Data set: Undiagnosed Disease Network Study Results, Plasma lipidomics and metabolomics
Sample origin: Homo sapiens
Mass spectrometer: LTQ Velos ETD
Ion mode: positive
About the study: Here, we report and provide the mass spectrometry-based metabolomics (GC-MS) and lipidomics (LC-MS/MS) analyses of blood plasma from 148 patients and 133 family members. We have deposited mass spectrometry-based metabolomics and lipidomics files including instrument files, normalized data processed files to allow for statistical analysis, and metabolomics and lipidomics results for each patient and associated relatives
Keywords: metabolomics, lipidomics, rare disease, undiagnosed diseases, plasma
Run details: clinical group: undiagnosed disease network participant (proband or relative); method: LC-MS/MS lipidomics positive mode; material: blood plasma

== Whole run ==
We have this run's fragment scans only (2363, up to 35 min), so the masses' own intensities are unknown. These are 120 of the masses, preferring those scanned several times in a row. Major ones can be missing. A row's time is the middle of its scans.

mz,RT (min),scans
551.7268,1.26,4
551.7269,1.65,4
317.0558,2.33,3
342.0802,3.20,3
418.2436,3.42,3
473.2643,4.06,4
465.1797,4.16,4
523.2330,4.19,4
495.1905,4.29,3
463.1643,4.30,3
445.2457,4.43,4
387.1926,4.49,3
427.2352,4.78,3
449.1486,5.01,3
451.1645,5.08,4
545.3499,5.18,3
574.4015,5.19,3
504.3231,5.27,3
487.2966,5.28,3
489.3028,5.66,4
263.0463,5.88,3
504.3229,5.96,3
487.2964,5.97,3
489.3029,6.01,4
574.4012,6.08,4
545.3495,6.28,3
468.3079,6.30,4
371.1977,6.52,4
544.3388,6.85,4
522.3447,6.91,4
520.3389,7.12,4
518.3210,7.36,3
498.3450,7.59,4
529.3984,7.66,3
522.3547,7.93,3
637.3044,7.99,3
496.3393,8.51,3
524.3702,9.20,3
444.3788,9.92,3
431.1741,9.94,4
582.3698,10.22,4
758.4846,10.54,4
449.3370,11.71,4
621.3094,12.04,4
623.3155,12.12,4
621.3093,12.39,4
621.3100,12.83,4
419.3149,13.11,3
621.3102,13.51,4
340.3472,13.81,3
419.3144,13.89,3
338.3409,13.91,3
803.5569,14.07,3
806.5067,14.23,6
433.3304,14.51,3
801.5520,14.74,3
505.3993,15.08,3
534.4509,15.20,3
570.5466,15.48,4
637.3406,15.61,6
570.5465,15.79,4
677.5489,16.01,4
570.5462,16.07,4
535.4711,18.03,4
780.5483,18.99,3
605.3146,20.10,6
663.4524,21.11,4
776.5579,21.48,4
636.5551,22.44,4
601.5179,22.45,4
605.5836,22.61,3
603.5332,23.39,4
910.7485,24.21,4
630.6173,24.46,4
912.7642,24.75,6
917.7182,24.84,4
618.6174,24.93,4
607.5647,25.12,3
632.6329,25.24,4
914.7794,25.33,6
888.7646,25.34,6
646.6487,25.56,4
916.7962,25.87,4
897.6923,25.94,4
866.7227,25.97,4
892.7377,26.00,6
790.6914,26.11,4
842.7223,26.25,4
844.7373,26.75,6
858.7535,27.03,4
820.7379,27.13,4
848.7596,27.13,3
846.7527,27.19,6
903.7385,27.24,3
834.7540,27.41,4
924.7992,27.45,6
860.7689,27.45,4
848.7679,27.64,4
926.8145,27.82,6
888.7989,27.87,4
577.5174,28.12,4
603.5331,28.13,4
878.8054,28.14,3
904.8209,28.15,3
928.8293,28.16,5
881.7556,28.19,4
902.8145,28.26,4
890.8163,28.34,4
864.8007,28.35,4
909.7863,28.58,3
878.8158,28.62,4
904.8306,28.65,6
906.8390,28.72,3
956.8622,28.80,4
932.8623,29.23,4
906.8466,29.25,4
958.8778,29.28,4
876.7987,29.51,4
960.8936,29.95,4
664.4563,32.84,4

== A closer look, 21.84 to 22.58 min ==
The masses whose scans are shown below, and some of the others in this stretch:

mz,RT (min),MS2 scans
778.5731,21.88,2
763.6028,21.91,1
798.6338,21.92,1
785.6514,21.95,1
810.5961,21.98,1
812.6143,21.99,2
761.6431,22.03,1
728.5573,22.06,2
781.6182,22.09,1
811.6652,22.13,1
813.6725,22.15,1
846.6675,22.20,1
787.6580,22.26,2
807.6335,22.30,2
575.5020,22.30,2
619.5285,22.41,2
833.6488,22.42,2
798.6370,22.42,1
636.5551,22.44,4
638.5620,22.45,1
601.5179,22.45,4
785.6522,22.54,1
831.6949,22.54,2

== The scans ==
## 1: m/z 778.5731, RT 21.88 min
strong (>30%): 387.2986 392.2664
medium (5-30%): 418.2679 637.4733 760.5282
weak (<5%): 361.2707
Composition C45H81NO7P+; not identified further. This scan alone may not settle the call.

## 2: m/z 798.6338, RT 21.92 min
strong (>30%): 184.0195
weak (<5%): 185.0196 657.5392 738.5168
Ion formula probably C46H89NO7P+. This scan alone may not settle the call. Some main peaks are unassigned, so the spectrum may be mixed.

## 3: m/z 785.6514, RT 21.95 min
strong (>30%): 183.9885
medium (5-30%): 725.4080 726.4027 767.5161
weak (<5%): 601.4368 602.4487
Ion formula probably C45H90N2O6P+.

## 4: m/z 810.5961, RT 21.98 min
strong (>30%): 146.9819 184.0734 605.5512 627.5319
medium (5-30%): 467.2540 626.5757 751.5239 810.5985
Losses from the precursor: C3H9N to 751.5239. Composition C44H86NNaO8P+; not identified further. This scan alone may not settle the call.

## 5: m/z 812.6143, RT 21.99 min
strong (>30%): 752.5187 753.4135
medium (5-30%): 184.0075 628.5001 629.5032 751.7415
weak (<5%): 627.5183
Ion formula probably C46H87NO8P+. Some main peaks are unassigned, so the spectrum may be mixed.

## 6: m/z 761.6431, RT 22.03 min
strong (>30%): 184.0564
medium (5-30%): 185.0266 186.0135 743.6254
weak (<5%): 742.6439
Ion formula probably C43H88N2O6P+. The selected precursor is its M+2 isotope peak.

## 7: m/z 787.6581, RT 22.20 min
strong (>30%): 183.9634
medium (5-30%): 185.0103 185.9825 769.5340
Ion formula probably C45H90N2O6P+. The selected precursor is its M+2 isotope peak.

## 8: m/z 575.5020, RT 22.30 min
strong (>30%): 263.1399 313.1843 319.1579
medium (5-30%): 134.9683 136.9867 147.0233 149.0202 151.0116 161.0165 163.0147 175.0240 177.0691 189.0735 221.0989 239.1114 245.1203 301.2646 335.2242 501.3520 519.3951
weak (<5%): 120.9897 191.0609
Composition C37H67O4+; not identified further. This scan alone may not settle the call. Some main peaks are unassigned, so the spectrum may be mixed.

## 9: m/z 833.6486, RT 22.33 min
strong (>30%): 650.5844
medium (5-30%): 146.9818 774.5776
Losses from the precursor: C3H9N to 774.5776. Likely the lipid SM 42:3;O2 (C47H91N2O6P, [M+Na]+).

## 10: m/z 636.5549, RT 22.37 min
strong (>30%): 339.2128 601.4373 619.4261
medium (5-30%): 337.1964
Ion formula probably C39H74NO5+. This scan alone may not settle the call. Some main peaks are unassigned, so the spectrum may be mixed.

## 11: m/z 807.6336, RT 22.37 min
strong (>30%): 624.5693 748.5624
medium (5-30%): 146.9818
Losses from the precursor: C3H9N to 748.5624. Assigned ions: 748.5624 C42H80NNaO6P+, 146.9818 C2H5NaO4P+. Tentatively the lipid SM 40:2;O2 (C45H89N2O6P, [M+Na]+).

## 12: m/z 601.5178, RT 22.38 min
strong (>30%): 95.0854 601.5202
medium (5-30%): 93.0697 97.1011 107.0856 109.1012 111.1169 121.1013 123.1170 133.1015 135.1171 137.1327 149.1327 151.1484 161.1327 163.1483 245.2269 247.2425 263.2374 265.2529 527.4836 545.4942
Ion formula probably C39H69O4+.

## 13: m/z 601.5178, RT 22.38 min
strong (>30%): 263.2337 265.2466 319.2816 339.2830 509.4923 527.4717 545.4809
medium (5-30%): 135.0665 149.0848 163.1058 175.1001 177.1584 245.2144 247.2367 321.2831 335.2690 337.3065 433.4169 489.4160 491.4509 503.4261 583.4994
Ion formula probably C39H69O4+. Some main peaks are unassigned, so the spectrum may be mixed.

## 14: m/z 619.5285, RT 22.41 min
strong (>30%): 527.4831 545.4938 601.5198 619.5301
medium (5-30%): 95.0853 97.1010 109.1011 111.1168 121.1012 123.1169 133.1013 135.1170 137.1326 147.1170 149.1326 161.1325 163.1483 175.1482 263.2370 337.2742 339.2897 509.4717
Losses from the precursor: H2O to 601.5198. Likely formula C39H70O5 ([M+H]+, ion C39H71O5+).

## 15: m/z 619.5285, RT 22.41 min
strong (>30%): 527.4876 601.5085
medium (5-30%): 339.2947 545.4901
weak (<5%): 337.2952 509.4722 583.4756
Ion formula probably C39H71O5+. This scan alone may not settle the call. Some main peaks are unassigned, so the spectrum may be mixed.

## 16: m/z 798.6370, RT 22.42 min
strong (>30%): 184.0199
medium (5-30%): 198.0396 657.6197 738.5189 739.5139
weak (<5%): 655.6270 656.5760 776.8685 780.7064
Losses from the precursor: C2H8NO4P to 657.6197. Ion formula probably C46H89NO7P+. This scan alone may not settle the call.

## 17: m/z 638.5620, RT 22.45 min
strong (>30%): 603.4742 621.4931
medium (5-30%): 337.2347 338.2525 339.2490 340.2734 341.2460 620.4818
Ion formula probably C39H74NO5+. The selected precursor is its M+2 isotope peak.

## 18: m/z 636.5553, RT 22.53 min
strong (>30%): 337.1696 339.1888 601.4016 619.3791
Elutes with scan 14, and together they fit one molecule, C39H70O5, as [M+H]+ there and [M+NH4]+ here. So this ion is probably C39H74NO5+.

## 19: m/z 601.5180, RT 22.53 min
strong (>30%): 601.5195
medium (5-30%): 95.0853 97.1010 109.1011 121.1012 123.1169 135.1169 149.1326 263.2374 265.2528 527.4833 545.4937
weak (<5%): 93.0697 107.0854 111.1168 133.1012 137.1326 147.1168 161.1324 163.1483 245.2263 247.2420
Elutes with scan 14, and together they fit one molecule, C39H70O5, as [M+H]+ there and [M+H-H2O]+ here. That would make the ion C39H69O4+.

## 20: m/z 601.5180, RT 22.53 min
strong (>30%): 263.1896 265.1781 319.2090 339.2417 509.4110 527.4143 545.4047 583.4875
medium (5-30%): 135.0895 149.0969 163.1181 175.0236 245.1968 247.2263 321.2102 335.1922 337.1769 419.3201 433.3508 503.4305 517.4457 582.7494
Elutes with scan 14, and the two masses fit one molecule, C39H70O5, as [M+H]+ there and [M+H-H2O]+ here. So this ion is probably C39H69O4+.

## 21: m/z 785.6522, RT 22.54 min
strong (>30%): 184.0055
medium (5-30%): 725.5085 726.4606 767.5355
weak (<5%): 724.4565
Ion formula probably C45H90N2O6P+.

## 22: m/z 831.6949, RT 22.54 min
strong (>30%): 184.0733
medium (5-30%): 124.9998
Likely formula C47H95N2O7P ([M+H]+, ion C47H96N2O7P+).

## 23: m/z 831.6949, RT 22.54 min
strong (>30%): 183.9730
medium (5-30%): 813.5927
Ion formula probably C47H96N2O7P+. This scan alone may not settle the call.

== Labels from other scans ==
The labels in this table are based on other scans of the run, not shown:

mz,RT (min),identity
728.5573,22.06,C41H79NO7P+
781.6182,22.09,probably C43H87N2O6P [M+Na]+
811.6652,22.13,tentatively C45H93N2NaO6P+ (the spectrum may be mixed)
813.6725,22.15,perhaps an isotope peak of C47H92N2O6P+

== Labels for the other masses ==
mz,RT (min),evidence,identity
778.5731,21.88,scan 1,probably C45H81NO7P+
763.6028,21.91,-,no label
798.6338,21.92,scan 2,tentatively C46H89NO7P+ (the spectrum may be mixed)
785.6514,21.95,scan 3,tentatively C45H90N2O6P+
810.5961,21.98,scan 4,probably C44H86NNaO8P+
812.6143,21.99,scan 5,tentatively C46H87NO8P+ (the spectrum may be mixed)
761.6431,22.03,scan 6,perhaps an isotope peak of C43H88N2O6P+
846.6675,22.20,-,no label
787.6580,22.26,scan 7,perhaps an isotope peak of C45H90N2O6P+
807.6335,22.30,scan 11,"tentatively SM 40:2;O2, C45H89N2O6P [M+Na]+"
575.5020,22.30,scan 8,probably C37H67O4+ (the spectrum may be mixed)
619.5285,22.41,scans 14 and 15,probably C39H70O5 [M+H]+
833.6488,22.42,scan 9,"likely SM 42:3;O2, C47H91N2O6P [M+Na]+"
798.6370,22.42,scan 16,tentatively C46H89NO7P+
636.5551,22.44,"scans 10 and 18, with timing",probably [M+NH4]+ of the molecule that gives 619.5285 (C39H70O5)
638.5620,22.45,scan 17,perhaps an isotope peak of C39H74NO5+
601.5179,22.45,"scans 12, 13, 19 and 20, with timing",probably [M+H-H2O]+ of the molecule that gives 619.5285 (C39H70O5)
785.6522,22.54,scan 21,tentatively C45H90N2O6P+
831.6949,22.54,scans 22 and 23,probably C47H95N2O7P [M+H]+

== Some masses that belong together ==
- At 22.41 min, 3 masses probably come from one molecule, C39H70O5: 619.5285 [M+H]+, 636.5551 [M+NH4]+ and 601.5179 [M+H-H2O]+.